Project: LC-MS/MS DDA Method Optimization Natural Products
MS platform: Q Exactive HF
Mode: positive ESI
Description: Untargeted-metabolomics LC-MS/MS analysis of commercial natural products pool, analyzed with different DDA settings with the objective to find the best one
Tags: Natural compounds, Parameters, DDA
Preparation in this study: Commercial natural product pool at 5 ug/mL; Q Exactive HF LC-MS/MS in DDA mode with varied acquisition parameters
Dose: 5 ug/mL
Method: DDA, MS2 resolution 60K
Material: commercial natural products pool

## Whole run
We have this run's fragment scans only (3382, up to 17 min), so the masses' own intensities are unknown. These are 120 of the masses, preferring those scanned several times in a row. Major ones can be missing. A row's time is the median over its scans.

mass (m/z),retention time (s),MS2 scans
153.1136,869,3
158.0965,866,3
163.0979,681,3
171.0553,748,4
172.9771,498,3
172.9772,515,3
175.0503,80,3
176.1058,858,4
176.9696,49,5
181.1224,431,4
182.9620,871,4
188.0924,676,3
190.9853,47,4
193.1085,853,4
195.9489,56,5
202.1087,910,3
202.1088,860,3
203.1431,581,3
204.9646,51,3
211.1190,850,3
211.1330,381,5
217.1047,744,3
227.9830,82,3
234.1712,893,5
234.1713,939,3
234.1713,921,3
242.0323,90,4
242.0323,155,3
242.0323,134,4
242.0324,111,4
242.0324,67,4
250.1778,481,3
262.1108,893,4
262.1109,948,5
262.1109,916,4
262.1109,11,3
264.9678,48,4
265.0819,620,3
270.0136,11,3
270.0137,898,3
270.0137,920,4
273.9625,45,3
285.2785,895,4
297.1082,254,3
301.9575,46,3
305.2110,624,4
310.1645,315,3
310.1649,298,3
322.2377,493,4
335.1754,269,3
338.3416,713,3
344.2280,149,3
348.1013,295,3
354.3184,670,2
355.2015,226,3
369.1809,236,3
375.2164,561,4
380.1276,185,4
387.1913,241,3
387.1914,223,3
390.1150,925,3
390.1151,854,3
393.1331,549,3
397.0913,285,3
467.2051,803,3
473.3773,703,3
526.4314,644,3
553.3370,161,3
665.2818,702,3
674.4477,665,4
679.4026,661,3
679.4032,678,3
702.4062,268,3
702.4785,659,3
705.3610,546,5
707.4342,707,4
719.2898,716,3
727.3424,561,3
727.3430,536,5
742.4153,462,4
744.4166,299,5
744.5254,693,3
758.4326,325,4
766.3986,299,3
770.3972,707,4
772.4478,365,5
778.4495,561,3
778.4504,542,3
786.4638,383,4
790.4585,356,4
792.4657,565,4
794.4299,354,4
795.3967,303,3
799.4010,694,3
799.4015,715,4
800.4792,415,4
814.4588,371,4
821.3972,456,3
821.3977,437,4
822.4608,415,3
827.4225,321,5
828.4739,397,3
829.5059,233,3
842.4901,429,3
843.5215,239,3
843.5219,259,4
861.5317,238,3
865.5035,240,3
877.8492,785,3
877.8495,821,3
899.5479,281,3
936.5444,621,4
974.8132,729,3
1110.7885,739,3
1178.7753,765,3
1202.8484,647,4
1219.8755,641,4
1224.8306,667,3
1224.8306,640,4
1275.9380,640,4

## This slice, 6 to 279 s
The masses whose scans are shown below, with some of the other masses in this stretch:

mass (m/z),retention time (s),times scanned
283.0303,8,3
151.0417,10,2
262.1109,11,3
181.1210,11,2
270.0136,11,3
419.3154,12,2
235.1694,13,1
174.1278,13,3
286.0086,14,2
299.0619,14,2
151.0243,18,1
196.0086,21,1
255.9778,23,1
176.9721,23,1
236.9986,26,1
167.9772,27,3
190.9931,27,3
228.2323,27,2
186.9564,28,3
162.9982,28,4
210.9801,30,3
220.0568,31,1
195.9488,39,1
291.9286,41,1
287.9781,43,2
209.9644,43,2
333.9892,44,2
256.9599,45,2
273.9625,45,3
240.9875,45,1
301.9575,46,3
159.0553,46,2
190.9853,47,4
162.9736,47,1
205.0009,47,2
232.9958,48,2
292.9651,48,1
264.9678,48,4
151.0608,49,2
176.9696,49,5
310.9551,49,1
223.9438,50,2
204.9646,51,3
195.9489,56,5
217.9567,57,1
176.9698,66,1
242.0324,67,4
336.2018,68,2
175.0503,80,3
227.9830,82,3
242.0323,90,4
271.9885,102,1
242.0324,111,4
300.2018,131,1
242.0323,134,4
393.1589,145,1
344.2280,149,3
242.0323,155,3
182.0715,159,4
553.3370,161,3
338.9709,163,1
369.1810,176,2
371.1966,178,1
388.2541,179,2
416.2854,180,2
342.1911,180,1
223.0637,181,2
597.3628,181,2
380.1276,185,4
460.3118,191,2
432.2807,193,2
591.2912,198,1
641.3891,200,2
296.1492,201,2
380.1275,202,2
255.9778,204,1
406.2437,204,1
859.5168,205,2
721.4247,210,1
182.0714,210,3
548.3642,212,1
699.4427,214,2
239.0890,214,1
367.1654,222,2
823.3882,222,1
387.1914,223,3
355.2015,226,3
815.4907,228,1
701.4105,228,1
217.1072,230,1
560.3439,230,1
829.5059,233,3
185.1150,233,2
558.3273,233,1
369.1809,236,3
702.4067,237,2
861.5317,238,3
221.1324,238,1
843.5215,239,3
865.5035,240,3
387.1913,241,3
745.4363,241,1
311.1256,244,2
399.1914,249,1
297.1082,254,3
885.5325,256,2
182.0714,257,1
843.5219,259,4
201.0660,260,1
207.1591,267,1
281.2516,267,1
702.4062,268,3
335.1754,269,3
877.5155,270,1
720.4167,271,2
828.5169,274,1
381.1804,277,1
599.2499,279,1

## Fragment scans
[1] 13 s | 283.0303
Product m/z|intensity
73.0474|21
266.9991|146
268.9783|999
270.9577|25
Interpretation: Reads as inorganic or metal-containing ion.

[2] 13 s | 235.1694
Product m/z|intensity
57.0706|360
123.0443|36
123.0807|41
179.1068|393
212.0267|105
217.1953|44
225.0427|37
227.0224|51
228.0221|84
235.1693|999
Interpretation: Tentatively 3,5-Ditert-butyl-4-hydroxybenzaldehyde, CC(C)(C)c1cc(C=O)cc(C(C)(C)C)c1O (C15H22O2, [M+H]+). This scan alone may not settle the call.
Structure candidates for C15H22O2 [M+H]+, most likely first: 3,5-Ditert-butyl-4-hydroxybenzaldehyde, CC(C)(C)c1cc(C=O)cc(C(C)(C)C)c1O 0.51; 3,5-Di-tert-butylsalicylaldehyde, CC(C)(C)c1cc(C=O)c(O)c(C(C)(C)C)c1 0.15; [4-(4,4-dimethylpentan-2-yl)phenyl] acetate, CC(=O)Oc1ccc(C(C)CC(C)(C)C)cc1 0.04; not listed 0.30
Fragment ions: 57.0706 = C4H9+; 123.0443 = C7H7O2+; 123.0807 = C8H11O+; 179.1068 = C11H15O2+ (C4H8 lost); 235.1693 = precursor

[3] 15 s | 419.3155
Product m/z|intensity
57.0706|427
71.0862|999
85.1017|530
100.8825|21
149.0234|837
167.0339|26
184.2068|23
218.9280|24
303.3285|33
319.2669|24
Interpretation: Ion C26H43O4+, likely [M+H]+ of C26H42O4; structure open. Class: Benzene and substituted derivatives.
Fragment ions: 57.0706 = C4H9+; 71.0862 = C5H11+; 85.1017 = C6H13+; 149.0234 = C8H5O3+

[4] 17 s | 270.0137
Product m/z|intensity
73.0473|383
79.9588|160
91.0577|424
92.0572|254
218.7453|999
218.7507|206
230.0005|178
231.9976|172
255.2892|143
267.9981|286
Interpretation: Reads as siloxane background ion. This scan alone may not settle the call.

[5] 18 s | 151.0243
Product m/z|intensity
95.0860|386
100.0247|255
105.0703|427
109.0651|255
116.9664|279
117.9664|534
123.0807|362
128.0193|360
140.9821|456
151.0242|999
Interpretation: Unknown.

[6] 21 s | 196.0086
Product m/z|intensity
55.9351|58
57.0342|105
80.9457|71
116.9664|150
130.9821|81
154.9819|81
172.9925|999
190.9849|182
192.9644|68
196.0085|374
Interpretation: Reads as inorganic or metal-containing ion.

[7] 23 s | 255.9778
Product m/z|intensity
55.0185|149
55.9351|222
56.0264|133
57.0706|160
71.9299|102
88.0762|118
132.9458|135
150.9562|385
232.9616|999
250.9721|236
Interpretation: Reads as inorganic or metal-containing ion.

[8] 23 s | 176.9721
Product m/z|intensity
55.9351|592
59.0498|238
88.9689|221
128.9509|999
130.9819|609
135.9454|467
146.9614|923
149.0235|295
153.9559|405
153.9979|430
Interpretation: Reads as inorganic or metal-containing ion.

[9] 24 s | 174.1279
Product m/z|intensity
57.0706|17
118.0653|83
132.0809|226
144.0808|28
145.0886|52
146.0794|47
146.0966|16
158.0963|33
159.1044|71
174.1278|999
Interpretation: [M+H]+ of C12H15N, probably 2,2,4-Trimethyl-1,2-dihydroquinoline, CC1=CC(C)(C)Nc2ccccc21. Class: Quinolines and derivatives.
Structure candidates for C12H15N [M+H]+, most likely first: 2,2,4-Trimethyl-1,2-dihydroquinoline, CC1=CC(C)(C)Nc2ccccc21 0.87; not listed 0.13
Fragment ions: 57.0706 = C4H9+; 118.0653 = C8H8N+ (C4H8 lost); 132.0809 = C9H10N+ (C3H6 lost); 144.0808 = C10H10N+ (C2H6 lost); 145.0886 = C10H11N+•; 146.0966 = C10H12N+ (C2H4 lost); 158.0963 = C11H12N+ (CH4 lost); 159.1044 = C11H13N+•; 174.1278 = precursor

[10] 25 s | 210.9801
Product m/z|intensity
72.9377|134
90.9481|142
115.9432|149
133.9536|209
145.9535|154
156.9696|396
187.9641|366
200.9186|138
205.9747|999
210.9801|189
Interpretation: Reads as inorganic or metal-containing ion.

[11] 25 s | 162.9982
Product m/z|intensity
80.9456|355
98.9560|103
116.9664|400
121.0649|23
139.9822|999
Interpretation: Reads as inorganic or metal-containing ion.

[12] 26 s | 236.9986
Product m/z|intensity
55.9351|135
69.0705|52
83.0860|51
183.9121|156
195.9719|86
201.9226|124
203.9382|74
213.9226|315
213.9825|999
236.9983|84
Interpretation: Reads as inorganic or metal-containing ion.

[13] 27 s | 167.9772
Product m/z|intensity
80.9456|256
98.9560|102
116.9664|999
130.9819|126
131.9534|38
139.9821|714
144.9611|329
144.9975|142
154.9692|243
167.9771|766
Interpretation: Reads as inorganic or metal-containing ion.

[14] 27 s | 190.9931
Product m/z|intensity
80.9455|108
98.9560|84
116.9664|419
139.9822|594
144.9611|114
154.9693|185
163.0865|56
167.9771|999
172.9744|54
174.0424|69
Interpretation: Reads as inorganic or metal-containing ion.

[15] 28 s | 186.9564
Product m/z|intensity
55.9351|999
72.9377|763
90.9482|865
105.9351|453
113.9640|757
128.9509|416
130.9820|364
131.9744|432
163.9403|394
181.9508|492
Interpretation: Reads as inorganic or metal-containing ion.

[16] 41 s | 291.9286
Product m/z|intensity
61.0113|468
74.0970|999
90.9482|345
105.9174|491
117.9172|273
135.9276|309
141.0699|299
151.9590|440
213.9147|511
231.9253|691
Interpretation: Reads as inorganic or metal-containing ion.

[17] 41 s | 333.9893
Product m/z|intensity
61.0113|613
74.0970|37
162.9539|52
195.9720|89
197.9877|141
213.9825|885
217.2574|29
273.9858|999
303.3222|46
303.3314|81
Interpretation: Reads as inorganic or metal-containing ion.

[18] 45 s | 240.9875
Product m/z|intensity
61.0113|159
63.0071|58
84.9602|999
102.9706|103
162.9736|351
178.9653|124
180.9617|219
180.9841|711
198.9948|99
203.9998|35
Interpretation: Reads as inorganic or metal-containing ion. This scan alone may not settle the call.

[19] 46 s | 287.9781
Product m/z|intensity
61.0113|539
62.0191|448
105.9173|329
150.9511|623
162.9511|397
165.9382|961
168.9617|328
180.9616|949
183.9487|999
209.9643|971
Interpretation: Reads as inorganic or metal-containing ion.

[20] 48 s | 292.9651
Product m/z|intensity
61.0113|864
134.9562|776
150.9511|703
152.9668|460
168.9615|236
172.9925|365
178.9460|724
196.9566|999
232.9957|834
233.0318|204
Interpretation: Reads as inorganic or metal-containing ion.

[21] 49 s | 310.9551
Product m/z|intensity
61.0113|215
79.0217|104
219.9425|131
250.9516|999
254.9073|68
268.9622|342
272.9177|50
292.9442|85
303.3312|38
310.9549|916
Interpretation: Reads as inorganic or metal-containing ion.

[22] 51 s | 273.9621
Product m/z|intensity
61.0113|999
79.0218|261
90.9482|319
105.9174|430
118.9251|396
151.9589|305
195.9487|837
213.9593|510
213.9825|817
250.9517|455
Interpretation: Reads as inorganic or metal-containing ion.

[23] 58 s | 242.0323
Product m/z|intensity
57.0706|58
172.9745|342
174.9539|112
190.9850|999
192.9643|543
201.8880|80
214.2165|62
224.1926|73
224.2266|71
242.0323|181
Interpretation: Reads as inorganic or metal-containing ion.

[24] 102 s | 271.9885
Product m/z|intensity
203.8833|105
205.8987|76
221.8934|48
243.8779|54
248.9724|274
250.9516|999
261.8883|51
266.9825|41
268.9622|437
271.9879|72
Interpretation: Reads as inorganic or metal-containing ion.

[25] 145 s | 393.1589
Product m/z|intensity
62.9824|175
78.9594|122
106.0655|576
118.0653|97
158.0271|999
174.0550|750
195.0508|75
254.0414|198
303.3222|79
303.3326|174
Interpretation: Formula candidates: C18H25N4O4S+ 0.18. Fragments with one fitting formula: 118.0653 C8H8N+, 106.0655 C7H8N+.

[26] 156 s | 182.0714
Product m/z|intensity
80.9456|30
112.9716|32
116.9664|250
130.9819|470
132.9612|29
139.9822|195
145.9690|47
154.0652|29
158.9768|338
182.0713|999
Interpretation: Reads as inorganic or metal-containing ion.

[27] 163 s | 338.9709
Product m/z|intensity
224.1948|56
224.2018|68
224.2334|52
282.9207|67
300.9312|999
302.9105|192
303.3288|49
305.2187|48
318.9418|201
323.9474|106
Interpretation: Reads as inorganic or metal-containing ion.

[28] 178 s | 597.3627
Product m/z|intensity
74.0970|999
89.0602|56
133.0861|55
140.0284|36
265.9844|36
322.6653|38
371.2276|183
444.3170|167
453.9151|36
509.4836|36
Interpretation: Fragments with one fitting formula: 133.0861 C6H13O3+, 89.0602 C4H9O2+.

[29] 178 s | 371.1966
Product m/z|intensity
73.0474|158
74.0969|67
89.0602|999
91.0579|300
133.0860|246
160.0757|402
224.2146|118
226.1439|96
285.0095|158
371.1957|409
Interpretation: Ion C21H27N2O4+, likely [M+H]+ of C21H26N2O4; structure open. This scan alone may not settle the call.
Fragment ions: 74.0969 = C4H12N+; 160.0757 = C10H10NO+; 226.1439 = C12H20NO3+; 371.1957 = precursor

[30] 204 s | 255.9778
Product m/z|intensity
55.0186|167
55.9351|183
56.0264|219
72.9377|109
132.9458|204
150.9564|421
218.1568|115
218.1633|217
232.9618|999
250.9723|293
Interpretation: Reads as inorganic or metal-containing ion.

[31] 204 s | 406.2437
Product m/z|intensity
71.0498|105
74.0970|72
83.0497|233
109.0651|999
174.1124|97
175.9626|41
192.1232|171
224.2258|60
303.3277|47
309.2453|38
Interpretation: Best ion formula, uncertain: C19H36NO8+.
Fragment ions: 71.0498 = C4H7O+; 74.0970 = C4H12N+; 83.0497 = C5H7O+; 109.0651 = C7H9O+; 174.1124 = C8H16NO3+; 192.1232 = C8H18NO4+

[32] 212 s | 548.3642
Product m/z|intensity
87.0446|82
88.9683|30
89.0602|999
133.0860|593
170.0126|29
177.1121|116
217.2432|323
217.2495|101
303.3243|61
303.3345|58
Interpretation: Ion C24H54NO12+, likely [M+NH4]+ of C24H50O12; structure open. This scan alone may not settle the call.
Structure candidates for C24H50O12 [M+NH4]+, most likely first: OCCOCCOCCOCCOCCOCCCCOCCOCCOCCOCCOCCO (in silico) 0.11; not listed 0.89
Fragment ions: 87.0446 = C4H7O2+; 89.0602 = C4H9O2+; 133.0860 = C6H13O3+; 177.1121 = C8H17O4+

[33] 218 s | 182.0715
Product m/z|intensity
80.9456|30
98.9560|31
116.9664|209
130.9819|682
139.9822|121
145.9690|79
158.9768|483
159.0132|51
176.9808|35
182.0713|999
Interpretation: Reads as inorganic or metal-containing ion.

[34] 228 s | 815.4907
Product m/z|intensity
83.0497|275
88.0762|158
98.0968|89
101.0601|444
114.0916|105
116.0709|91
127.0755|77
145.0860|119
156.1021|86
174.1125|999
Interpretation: Tentatively COC1C(O)CC(=O)OC(C)CC=CC=CC(OC2CCC(N)C(C)O2)C(C)CC(CC=O)C1OC1OC(C)C(OC2CC(C)(O)C(O)C(C)O2)C(N(C)C)C1O (C41H70N2O14, [M+H]+). Class: Organooxygen compounds.
Structure candidates for C41H70N2O14 [M+H]+, most likely first: COC1C(O)CC(=O)OC(C)CC=CC=CC(OC2CCC(N)C(C)O2)C(C)CC(CC=O)C1OC1OC(C)C(OC2CC(C)(O)C(O)C(C)O2)C(N(C)C)C1O 0.59; not listed 0.41
Fragment ions: 83.0497 = C5H7O+; 88.0762 = C4H10NO+; 98.0968 = C6H12N+; 101.0601 = C5H9O2+; 114.0916 = C6H12NO+; 116.0709 = C5H10NO2+; 127.0755 = C7H11O2+; 145.0860 = C7H13O3+; 156.1021 = C8H14NO2+; 174.1125 = C8H16NO3+

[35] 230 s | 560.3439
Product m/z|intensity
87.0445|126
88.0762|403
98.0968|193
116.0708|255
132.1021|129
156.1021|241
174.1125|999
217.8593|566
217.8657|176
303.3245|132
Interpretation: Ion C28H50NO10+, likely [M+H]+ of C28H49NO10; structure open. Class: Organooxygen compounds.
Fragment ions: 87.0445 = C4H7O2+; 88.0762 = C4H10NO+; 98.0968 = C6H12N+; 116.0708 = C5H10NO2+; 132.1021 = C6H14NO2+; 156.1021 = C8H14NO2+; 174.1125 = C8H16NO3+

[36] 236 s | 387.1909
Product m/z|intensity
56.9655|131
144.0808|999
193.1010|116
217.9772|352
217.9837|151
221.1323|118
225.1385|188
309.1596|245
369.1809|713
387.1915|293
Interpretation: Best ion formula, uncertain: C21H27N2O5+.
Fragment ions: 144.0808 = C10H10N+; 193.1010 = C15H13+; 221.1323 = C17H17+; 225.1385 = C15H17N2+; 309.1596 = C19H21N2O2+ (C2H6O3 lost); 369.1809 = C21H25N2O4+ (H2O lost); 387.1915 = precursor

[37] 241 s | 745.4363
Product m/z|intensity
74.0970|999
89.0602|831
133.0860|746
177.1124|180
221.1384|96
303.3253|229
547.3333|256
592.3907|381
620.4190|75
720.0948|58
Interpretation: Fragments with one fitting formula: 133.0860 C6H13O3+, 89.0602 C4H9O2+.

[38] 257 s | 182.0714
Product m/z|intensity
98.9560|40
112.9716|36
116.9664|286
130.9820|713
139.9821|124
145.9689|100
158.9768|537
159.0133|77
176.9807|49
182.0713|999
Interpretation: Reads as inorganic or metal-containing ion.

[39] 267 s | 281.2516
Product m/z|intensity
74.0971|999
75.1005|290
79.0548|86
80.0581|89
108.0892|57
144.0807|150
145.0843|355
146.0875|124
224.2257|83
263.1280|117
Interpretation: Fragments with one fitting formula: 79.0548 C6H7+.

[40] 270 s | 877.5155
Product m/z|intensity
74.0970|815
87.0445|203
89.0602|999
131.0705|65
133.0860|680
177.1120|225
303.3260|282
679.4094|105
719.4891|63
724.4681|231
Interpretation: Fragments with one fitting formula: 133.0860 C6H13O3+, 131.0705 C6H11O3+, 89.0602 C4H9O2+, 87.0445 C4H7O2+.

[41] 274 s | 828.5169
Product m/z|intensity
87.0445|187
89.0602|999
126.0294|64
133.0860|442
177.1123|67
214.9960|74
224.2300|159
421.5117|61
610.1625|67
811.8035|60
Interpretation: Ion C36H78NO19+, likely [M+NH4]+ of C36H74O19; structure open. This scan alone may not settle the call.
Structure candidates for C36H74O19 [M+NH4]+, most likely first: OCCOCCOCCOCCOCCOCCOCCOCCOCCOCCOCCOCCOCCOCCOCCOCCOCCOCCO 0.34; not listed 0.66
Fragment ions: 87.0445 = C4H7O2+; 89.0602 = C4H9O2+; 133.0860 = C6H13O3+; 177.1123 = C8H17O4+

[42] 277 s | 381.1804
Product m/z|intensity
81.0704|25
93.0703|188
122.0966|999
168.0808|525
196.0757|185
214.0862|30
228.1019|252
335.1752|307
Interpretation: Ion C22H25N2O4+, likely [M+H]+ of C22H24N2O4; structure open.
Fragment ions: 93.0703 = C7H9+; 122.0966 = C8H12N+; 168.0808 = C12H10N+; 196.0757 = C13H10NO+; 228.1019 = C14H14NO2+; 335.1752 = C21H23N2O2+ (CH2O2 lost)

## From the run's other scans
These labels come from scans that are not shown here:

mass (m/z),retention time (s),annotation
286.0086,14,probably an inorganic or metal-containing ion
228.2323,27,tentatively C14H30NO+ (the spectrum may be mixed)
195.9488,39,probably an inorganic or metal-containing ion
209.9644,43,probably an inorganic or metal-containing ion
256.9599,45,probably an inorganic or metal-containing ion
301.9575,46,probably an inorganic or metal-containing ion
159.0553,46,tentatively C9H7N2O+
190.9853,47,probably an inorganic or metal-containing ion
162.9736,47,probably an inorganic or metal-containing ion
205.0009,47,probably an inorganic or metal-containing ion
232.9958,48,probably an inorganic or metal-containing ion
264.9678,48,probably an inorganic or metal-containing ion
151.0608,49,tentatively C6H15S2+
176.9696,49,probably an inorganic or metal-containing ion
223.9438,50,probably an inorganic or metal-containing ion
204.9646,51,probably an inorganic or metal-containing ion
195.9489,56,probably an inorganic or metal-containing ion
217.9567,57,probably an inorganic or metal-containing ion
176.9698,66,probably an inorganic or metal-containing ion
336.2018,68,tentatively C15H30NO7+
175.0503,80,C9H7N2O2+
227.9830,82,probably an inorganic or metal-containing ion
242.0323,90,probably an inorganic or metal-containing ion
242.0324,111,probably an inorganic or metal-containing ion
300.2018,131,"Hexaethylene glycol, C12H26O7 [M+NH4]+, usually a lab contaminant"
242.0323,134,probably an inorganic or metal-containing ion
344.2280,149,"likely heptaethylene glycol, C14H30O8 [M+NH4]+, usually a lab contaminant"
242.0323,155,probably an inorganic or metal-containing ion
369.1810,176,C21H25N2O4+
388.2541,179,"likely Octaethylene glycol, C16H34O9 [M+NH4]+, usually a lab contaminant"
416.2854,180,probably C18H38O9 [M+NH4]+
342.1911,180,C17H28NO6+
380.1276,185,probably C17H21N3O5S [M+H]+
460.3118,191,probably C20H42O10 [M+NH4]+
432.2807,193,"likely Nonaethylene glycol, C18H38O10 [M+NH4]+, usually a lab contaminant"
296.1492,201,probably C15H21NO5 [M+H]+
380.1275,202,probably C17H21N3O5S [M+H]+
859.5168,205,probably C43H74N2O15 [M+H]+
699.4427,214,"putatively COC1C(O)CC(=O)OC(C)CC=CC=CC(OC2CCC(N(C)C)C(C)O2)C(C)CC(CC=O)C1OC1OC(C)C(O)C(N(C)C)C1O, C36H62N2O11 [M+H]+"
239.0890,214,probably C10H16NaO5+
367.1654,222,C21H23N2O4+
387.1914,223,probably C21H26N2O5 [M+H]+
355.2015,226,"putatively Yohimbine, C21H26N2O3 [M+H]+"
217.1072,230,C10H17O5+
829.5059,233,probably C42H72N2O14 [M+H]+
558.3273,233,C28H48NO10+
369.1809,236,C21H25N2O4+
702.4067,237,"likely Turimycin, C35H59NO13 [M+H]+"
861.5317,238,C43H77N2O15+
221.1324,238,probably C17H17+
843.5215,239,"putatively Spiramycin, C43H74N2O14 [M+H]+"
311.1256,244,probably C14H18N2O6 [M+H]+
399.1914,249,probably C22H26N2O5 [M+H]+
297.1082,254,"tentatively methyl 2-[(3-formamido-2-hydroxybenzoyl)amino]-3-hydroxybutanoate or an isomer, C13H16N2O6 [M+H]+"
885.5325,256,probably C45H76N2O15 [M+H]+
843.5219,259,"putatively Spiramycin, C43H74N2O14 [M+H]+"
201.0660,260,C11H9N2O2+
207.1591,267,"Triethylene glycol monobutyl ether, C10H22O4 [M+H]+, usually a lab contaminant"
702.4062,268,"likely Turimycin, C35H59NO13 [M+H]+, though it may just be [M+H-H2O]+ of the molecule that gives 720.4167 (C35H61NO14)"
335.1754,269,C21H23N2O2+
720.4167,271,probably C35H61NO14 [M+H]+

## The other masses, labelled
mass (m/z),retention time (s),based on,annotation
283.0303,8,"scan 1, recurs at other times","probably an inorganic or metal-containing ion (perhaps background, or a peak's tail)"
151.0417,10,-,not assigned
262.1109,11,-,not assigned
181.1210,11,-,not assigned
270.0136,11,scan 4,probably a siloxane background ion
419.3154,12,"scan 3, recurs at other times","probably C26H42O4 [M+H]+ (perhaps background, or a peak's tail)"
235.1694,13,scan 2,"tentatively 3,5-Ditert-butyl-4-hydroxybenzaldehyde, C15H22O2 [M+H]+, usually a lab contaminant"
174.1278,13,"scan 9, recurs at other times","likely 2,2,4-Trimethyl-1,2-dihydroquinoline, C12H15N [M+H]+, usually a lab contaminant (perhaps background, or a peak's tail)"
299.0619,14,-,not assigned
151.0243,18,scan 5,not assigned
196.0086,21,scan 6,probably an inorganic or metal-containing ion
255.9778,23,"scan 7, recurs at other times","probably an inorganic or metal-containing ion (perhaps background, or a peak's tail)"
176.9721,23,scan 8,probably an inorganic or metal-containing ion
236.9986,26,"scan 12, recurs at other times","probably an inorganic or metal-containing ion (perhaps background, or a peak's tail)"
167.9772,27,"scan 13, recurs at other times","probably an inorganic or metal-containing ion (perhaps background, or a peak's tail)"
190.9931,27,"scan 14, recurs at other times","probably an inorganic or metal-containing ion (perhaps background, or a peak's tail)"
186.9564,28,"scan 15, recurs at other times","probably an inorganic or metal-containing ion (perhaps background, or a peak's tail)"
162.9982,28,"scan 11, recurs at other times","probably an inorganic or metal-containing ion (perhaps background, or a peak's tail)"
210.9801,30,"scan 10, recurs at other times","probably an inorganic or metal-containing ion (perhaps background, or a peak's tail)"
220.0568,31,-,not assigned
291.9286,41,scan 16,probably an inorganic or metal-containing ion
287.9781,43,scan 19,probably an inorganic or metal-containing ion
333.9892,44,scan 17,probably an inorganic or metal-containing ion
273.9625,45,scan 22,probably an inorganic or metal-containing ion
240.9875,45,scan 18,probably an inorganic or metal-containing ion
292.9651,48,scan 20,probably an inorganic or metal-containing ion
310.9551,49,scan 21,probably an inorganic or metal-containing ion
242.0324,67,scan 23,probably an inorganic or metal-containing ion
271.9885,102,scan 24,probably an inorganic or metal-containing ion
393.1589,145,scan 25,not assigned
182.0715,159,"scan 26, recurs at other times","probably an inorganic or metal-containing ion (perhaps background, or a peak's tail)"
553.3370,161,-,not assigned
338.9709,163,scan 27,probably an inorganic or metal-containing ion
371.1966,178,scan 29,probably C21H26N2O4 [M+H]+
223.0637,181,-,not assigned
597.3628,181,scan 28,not assigned
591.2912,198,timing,probably [2M+H]+ of the molecule that gives 296.1492 (C15H21NO5)
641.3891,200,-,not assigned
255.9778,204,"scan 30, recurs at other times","probably an inorganic or metal-containing ion (perhaps background, or a peak's tail)"
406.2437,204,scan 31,tentatively C19H36NO8+
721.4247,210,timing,probably [M+Na]+ of the molecule that gives 699.4427 (C36H62N2O11)
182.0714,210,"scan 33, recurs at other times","probably an inorganic or metal-containing ion (perhaps background, or a peak's tail)"
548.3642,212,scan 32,probably C24H50O12 [M+NH4]+
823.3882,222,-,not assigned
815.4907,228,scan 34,"tentatively COC1C(O)CC(=O)OC(C)CC=CC=CC(OC2CCC(N)C(C)O2)C(C)CC(CC=O)C1OC1OC(C)C(OC2CC(C)(O)C(O)C(C)O2)C(N(C)C)C1O, C41H70N2O14 [M+H]+"
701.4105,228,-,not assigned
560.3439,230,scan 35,probably C28H49NO10 [M+H]+
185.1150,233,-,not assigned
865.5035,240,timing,probably [M+Na]+ of the molecule that gives 843.5215 (putatively Spiramycin)
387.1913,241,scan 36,tentatively C21H27N2O5+
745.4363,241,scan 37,not assigned
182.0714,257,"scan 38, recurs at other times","probably an inorganic or metal-containing ion (perhaps background, or a peak's tail)"
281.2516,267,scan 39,not assigned
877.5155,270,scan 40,not assigned
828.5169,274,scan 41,probably C36H74O19 [M+NH4]+
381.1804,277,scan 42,probably C22H24N2O4 [M+H]+
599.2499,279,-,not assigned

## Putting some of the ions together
- At 201 s, 2 masses probably come from one molecule, C15H21NO5: 296.1492 [M+H]+ and 591.2912 [2M+H]+.
- At 214 s, 2 masses probably come from one molecule, putatively COC1C(O)CC(=O)OC(C)CC=CC=CC(OC2CCC(N(C)C)C(C)O2)C(C)CC(CC=O)C1OC1OC(C)C(O)C(N(C)C)C1O (C36H62N2O11): 699.4427 [M+H]+ and 721.4247 [M+Na]+.
- At 239 s, 2 masses probably come from one molecule, putatively Spiramycin (C43H74N2O14): 843.5215 [M+H]+ and 865.5035 [M+Na]+.